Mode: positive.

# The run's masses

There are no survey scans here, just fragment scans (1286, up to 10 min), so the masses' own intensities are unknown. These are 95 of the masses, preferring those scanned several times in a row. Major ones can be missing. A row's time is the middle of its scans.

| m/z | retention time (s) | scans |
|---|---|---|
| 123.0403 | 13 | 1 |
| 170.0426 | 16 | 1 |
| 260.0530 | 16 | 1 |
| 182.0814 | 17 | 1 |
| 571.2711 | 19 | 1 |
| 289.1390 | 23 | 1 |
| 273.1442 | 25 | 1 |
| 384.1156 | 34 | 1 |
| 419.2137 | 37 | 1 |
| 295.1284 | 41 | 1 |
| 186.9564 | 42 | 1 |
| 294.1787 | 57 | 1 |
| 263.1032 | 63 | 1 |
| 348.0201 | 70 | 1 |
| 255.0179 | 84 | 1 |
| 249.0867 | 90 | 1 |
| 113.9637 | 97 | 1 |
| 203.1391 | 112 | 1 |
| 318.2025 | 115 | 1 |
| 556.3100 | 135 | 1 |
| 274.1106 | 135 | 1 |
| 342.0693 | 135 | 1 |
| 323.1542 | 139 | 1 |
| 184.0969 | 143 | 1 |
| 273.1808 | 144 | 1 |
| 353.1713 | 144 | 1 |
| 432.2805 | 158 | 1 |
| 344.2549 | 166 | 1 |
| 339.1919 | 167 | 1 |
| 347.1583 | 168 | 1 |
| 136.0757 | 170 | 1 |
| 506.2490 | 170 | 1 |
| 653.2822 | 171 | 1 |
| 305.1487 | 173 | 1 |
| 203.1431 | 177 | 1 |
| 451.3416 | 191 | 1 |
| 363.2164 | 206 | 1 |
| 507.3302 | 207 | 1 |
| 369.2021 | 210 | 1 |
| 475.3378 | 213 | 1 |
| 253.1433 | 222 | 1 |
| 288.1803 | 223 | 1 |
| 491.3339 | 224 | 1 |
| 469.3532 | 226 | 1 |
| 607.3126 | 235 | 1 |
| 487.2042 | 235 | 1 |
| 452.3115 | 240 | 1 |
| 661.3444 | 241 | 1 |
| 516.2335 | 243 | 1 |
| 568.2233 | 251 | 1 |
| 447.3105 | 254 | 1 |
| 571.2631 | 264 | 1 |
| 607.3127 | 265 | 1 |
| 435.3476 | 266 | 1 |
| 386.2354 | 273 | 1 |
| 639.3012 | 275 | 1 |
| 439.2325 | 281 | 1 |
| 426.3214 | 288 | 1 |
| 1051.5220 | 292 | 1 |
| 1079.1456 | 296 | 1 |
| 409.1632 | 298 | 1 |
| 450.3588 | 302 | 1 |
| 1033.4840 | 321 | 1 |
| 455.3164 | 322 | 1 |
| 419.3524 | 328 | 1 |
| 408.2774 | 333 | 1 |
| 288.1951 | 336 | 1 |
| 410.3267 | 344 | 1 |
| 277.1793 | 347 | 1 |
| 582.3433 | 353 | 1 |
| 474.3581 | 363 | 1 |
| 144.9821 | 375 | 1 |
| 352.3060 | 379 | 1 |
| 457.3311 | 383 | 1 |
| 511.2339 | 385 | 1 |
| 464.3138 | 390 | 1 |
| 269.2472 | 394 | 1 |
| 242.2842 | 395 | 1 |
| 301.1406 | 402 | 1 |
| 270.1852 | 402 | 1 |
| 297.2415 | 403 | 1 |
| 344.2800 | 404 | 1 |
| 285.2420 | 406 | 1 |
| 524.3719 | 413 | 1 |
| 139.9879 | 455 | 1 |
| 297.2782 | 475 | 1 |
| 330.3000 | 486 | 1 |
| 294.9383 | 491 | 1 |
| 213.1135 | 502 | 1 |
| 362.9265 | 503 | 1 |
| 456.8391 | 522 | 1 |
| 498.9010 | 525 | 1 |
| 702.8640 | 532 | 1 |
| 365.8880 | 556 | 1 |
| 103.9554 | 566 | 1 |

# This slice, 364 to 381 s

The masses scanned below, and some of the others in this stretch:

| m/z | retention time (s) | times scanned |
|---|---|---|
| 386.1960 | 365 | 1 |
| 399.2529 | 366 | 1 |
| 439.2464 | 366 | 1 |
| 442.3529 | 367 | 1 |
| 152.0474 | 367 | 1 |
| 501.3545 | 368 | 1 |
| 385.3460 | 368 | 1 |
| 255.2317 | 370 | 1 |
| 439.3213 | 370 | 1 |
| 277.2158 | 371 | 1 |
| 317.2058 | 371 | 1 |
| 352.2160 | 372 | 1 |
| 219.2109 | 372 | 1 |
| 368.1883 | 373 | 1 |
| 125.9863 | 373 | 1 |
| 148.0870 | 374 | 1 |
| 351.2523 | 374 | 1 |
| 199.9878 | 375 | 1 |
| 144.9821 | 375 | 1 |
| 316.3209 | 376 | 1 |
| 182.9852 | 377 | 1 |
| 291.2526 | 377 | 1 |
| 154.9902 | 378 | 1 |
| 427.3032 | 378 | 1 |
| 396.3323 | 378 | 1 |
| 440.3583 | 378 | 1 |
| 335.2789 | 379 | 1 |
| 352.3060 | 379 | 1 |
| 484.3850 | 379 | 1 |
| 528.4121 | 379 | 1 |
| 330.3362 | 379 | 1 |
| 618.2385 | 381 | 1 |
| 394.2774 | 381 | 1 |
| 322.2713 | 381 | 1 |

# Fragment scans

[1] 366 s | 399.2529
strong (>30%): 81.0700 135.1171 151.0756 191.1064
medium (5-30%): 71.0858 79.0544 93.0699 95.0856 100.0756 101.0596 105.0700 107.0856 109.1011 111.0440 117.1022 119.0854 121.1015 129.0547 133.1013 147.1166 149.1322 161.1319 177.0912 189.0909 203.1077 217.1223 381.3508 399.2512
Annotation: Composition C25H35O4+; not identified further. Likely class: Prenol lipids.
Peaks: 71.0858 = C5H11+; 79.0544 = C6H7+; 81.0700 = C6H9+; 93.0699 = C7H9+; 95.0856 = C7H11+; 101.0596 = C5H9O2+; 105.0700 = C8H9+; 107.0856 = C8H11+; 109.1011 = C8H13+; 111.0440 = C6H7O2+; 119.0854 = C9H11+; 121.1015 = C9H13+; 129.0547 = C6H9O3+; 133.1013 = C10H13+; 135.1171 = C10H15+; 147.1166 = C11H15+; 149.1322 = C11H17+; 151.0756 = C9H11O2+; 161.1319 = C12H17+; 177.0912 = C11H13O2+; 189.0909 = C12H13O2+; 191.1064 = C12H15O2+; 203.1077 = C13H15O2+; 217.1223 = C14H17O2+; 399.2512 = C25H35O4+ precursor

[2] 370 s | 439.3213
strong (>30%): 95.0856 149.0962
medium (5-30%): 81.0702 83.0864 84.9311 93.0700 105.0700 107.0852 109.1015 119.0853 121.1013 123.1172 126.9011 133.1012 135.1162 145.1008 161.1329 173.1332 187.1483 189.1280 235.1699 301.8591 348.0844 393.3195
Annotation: Composition C29H43O3+; not identified further. Likely class: Prenol lipids.
Peaks: 81.0702 = C6H9+; 83.0864 = C6H11+; 93.0700 = C7H9+; 95.0856 = C7H11+; 105.0700 = C8H9+; 107.0852 = C8H11+; 109.1015 = C8H13+; 119.0853 = C9H11+; 121.1013 = C9H13+; 123.1172 = C9H15+; 133.1012 = C10H13+; 135.1162 = C10H15+; 145.1008 = C11H13+; 149.0962 = C10H13O+; 161.1329 = C12H17+; 173.1332 = C13H17+; 187.1483 = C14H19+; 189.1280 = C13H17O+; 235.1699 = C15H23O2+

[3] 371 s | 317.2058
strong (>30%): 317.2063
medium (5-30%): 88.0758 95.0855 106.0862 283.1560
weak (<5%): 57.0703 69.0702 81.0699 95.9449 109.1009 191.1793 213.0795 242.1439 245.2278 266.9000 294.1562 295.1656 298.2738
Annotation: Fragments with one fitting formula: 109.1009 C8H13+, 106.0862 C4H12NO2+, 95.0855 C7H11+, 88.0758 C4H10NO+, 81.0699 C6H9+, 69.0702 C5H9+, 57.0703 C4H9+.

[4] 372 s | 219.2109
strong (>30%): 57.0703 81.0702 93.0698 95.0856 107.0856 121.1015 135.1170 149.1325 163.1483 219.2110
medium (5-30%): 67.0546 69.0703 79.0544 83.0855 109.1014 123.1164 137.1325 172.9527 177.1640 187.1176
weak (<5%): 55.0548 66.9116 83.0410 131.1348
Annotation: Composition C16H27+; not identified further.
Peaks: 55.0548 = C4H7+; 57.0703 = C4H9+; 67.0546 = C5H7+; 69.0703 = C5H9+; 79.0544 = C6H7+; 81.0702 = C6H9+; 83.0855 = C6H11+; 93.0698 = C7H9+; 95.0856 = C7H11+; 107.0856 = C8H11+; 109.1014 = C8H13+; 121.1015 = C9H13+; 123.1164 = C9H15+; 135.1170 = C10H15+; 137.1325 = C10H17+; 149.1325 = C11H17+; 163.1483 = C12H19+; 177.1640 = C13H21+; 219.2110 = C16H27+ precursor

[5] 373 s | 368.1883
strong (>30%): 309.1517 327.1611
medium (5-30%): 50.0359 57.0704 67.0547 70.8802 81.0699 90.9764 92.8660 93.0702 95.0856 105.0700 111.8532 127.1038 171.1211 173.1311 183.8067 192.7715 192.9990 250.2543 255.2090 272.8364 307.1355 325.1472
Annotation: Candidate ion formulas, none certain: C19H30NO4S+ 0.51. The first would be C19H29NO4S as [M+H]+. Under C19H30NO4S+: assigned ions: 327.1611 C17H27O4S+, 325.1472 C17H25O4S+, 309.1517 C17H25O3S+, 307.1355 C17H23O3S+, 171.1211 C10H19S+, 105.0700 C8H9+, 95.0856 C7H11+, 93.0702 C7H9+, 81.0699 C6H9+, 67.0547 C5H7+, 57.0704 C4H9+.

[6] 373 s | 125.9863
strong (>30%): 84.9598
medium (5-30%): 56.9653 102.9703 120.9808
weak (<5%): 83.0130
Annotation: Likely calcium adduct ion: CaC3H4NO2+.

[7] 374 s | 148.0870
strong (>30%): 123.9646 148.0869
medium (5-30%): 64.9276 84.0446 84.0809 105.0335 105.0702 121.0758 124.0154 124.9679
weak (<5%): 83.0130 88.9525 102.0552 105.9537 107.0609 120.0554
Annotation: Tentative composition C8H10N3+. This scan alone may not settle the call. Much of the strong signal is not assigned to this ion.

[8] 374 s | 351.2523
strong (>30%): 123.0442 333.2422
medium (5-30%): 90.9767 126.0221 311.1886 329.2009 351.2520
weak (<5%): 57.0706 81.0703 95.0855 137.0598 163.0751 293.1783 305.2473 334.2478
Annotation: Precursor ion composition C21H35O4+; no structure assigned.
Peaks: 123.0442 = C7H7O2+; 333.2422 = C21H33O3+; 351.2520 = C21H35O4+ precursor

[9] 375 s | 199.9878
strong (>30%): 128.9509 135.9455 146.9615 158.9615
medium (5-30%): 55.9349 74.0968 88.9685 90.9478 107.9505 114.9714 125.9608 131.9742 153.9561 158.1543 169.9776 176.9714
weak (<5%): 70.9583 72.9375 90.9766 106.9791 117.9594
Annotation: Reads as inorganic or metal-containing ion.

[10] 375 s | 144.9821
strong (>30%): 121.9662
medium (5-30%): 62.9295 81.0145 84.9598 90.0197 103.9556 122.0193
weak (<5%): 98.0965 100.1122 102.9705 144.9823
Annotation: Reads as inorganic or metal-containing ion.

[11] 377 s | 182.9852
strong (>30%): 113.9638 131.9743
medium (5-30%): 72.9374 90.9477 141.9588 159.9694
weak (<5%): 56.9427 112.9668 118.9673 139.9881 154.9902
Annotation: Reads as inorganic or metal-containing ion.

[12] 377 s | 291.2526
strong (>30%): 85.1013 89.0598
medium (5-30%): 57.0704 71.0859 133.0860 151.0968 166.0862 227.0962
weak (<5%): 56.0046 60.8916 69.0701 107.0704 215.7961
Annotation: [M+H]+ of C16H34O4; probably 2-[2-(2-decoxyethoxy)ethoxy]ethanol, CCCCCCCCCCOCCOCCOCCO or a near isomer. Likely class: Organooxygen compounds.
Peaks: 57.0704 = C4H9+; 71.0859 = C5H11+; 85.1013 = C6H13+; 107.0704 = C4H11O3+; 151.0968 = C6H15O4+

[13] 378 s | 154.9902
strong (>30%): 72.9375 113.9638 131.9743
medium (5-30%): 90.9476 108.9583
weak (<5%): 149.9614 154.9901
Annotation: Reads as inorganic or metal-containing ion.

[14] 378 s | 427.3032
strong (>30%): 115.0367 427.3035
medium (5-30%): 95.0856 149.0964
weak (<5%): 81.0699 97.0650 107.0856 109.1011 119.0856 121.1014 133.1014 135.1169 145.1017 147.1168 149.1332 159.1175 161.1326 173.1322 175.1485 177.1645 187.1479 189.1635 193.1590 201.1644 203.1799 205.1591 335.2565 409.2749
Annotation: Composition C22H44NaO6+; not identified further. This scan alone may not settle the call.
Peaks: 81.0699 = C6H9+; 95.0856 = C7H11+; 97.0650 = C6H9O+; 107.0856 = C8H11+; 109.1011 = C8H13+; 115.0367 = C3H8NaO3+; 119.0856 = C9H11+; 121.1014 = C9H13+; 133.1014 = C10H13+; 135.1169 = C10H15+; 147.1168 = C11H15+; 149.0964 = C10H13O+; 149.1332 = C11H17+; 159.1175 = C12H15+; 161.1326 = C12H17+; 175.1485 = C13H19+; 193.1590 = C13H21O+; 201.1644 = C15H21+; 205.1591 = C14H21O+; 427.3035 = C22H44NaO6+ precursor

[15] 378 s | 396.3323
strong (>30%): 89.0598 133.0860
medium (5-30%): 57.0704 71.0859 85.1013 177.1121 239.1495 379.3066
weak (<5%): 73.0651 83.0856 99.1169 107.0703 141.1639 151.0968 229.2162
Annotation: Tentatively 2-[2-[2-[2-(2-decoxyethoxy)ethoxy]ethoxy]ethoxy]ethanol, CCCCCCCCCCOCCOCCOCCOCCOCCO or a related isomer (C20H42O6, [M+NH4]+). Likely class: Organooxygen compounds.
Peaks: 57.0704 = C4H9+; 71.0859 = C5H11+; 85.1013 = C6H13+; 89.0598 = C4H9O2+; 133.0860 = C6H13O3+; 177.1121 = C8H17O4+; 239.1495 = C10H23O6+; 379.3066 = C20H43O6+

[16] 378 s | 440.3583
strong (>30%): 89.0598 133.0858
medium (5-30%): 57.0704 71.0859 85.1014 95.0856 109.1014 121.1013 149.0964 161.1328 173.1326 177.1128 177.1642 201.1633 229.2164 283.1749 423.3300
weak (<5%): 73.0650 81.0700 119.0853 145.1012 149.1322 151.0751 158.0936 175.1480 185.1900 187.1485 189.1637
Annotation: Tentatively CCCCCCCCCCOCCOCCOCCOCCOCCOCCO or a related isomer (C22H46O7, [M+NH4]+). Likely class: Organooxygen compounds.
Peaks: 57.0704 = C4H9+; 71.0859 = C5H11+; 85.1014 = C6H13+; 89.0598 = C4H9O2+; 95.0856 = C7H11+; 109.1014 = C8H13+; 121.1013 = C9H13+; 133.0858 = C6H13O3+; 149.0964 = C10H13O+; 161.1328 = C12H17+; 173.1326 = C13H17+; 177.1128 = C8H17O4+; 177.1642 = C13H21+; 187.1485 = C14H19+; 201.1633 = C15H21+; 229.2164 = C14H29O2+; 283.1749 = C12H27O7+; 423.3300 = C22H47O7+

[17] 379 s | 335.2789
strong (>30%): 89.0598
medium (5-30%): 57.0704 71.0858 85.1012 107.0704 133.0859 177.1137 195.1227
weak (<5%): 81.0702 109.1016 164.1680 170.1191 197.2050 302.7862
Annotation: Tentatively 2-[2-[2-(2-decoxyethoxy)ethoxy]ethoxy]ethanol, CCCCCCCCCCOCCOCCOCCOCCO or a related isomer (C18H38O5, [M+H]+). Likely class: Organooxygen compounds.
Peaks: 57.0704 = C4H9+; 71.0858 = C5H11+; 81.0702 = C6H9+; 85.1012 = C6H13+; 107.0704 = C4H11O3+; 195.1227 = C8H19O5+

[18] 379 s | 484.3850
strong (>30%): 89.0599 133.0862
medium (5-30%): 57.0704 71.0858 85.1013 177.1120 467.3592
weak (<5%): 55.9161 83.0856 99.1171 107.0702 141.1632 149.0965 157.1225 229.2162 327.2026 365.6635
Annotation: Tentatively CCCCCCCCCCOCCOCCOCCOCCOCCOCCOCCO or a related isomer (C24H50O8, [M+NH4]+). Likely class: Organooxygen compounds.
Peaks: 57.0704 = C4H9+; 71.0858 = C5H11+; 83.0856 = C6H11+; 85.1013 = C6H13+; 89.0599 = C4H9O2+; 133.0862 = C6H13O3+; 177.1120 = C8H17O4+; 229.2162 = C14H29O2+; 327.2026 = C14H31O8+; 467.3592 = C24H51O8+

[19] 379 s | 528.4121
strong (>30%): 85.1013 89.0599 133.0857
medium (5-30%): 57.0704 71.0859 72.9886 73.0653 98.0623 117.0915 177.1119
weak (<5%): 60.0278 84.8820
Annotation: [M+NH4]+ of C26H54O9; probably CCCCCCCCCCOCCOCCOCCOCCOCCOCCOCCOCCO or a near isomer. Likely class: Organooxygen compounds.
Peaks: 57.0704 = C4H9+; 71.0859 = C5H11+; 73.0653 = C4H9O+; 85.1013 = C6H13+; 89.0599 = C4H9O2+; 117.0915 = C6H13O2+; 133.0857 = C6H13O3+; 177.1119 = C8H17O4+

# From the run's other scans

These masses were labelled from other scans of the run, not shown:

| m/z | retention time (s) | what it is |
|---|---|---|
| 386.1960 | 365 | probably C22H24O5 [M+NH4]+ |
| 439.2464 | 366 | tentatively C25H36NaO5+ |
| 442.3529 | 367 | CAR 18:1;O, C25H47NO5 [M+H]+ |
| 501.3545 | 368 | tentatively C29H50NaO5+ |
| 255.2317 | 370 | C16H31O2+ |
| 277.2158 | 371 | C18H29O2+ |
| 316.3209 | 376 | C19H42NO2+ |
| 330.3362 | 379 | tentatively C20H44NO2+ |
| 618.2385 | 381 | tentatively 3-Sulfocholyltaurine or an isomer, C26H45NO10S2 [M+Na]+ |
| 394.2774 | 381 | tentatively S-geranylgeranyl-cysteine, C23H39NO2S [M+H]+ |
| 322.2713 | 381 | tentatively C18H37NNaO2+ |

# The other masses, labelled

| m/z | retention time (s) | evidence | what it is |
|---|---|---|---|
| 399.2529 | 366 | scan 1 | C25H35O4+ |
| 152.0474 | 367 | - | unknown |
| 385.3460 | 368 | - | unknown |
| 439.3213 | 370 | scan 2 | C29H43O3+ |
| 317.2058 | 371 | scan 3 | unknown |
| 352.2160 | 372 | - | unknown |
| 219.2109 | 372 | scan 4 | C16H27+ |
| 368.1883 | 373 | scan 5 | unknown |
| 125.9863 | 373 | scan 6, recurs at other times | probably a calcium adduct ion (perhaps background, or a peak's tail) |
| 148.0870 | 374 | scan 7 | tentatively C8H10N3+ (the spectrum may be mixed) |
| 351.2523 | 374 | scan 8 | C21H35O4+ |
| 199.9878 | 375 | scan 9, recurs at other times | probably an inorganic or metal-containing ion (perhaps background, or a peak's tail) |
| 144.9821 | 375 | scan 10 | probably an inorganic or metal-containing ion |
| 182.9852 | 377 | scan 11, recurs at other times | probably an inorganic or metal-containing ion (perhaps background, or a peak's tail) |
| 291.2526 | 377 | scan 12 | likely 2-[2-(2-decoxyethoxy)ethoxy]ethanol or an isomer, C16H34O4 [M+H]+, usually a lab contaminant |
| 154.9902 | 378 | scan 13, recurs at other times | probably an inorganic or metal-containing ion (perhaps background, or a peak's tail) |
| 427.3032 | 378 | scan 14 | probably C22H44NaO6+ |
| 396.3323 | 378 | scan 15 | tentatively 2-[2-[2-[2-(2-decoxyethoxy)ethoxy]ethoxy]ethoxy]ethanol or an isomer, C20H42O6 [M+NH4]+, usually a lab contaminant |
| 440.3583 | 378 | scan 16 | tentatively CCCCCCCCCCOCCOCCOCCOCCOCCOCCO or an isomer, C22H46O7 [M+NH4]+, usually a lab contaminant |
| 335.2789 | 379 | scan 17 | tentatively 2-[2-[2-(2-decoxyethoxy)ethoxy]ethoxy]ethanol or an isomer, C18H38O5 [M+H]+, usually a lab contaminant |
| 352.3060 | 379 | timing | probably [M+NH4]+ of the molecule that gives 335.2789 (C18H38O5), usually a lab contaminant |
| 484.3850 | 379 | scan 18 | tentatively CCCCCCCCCCOCCOCCOCCOCCOCCOCCOCCO or an isomer, C24H50O8 [M+NH4]+, usually a lab contaminant |
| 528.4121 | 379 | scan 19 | likely CCCCCCCCCCOCCOCCOCCOCCOCCOCCOCCOCCO or an isomer, C26H54O9 [M+NH4]+, usually a lab contaminant |

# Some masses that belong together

- At 379 s, 2 masses probably come from one molecule, tentatively 2-[2-[2-(2-decoxyethoxy)ethoxy]ethoxy]ethanol or an isomer (C18H38O5), usually a lab contaminant: 335.2789 [M+H]+ and 352.3060 [M+NH4]+.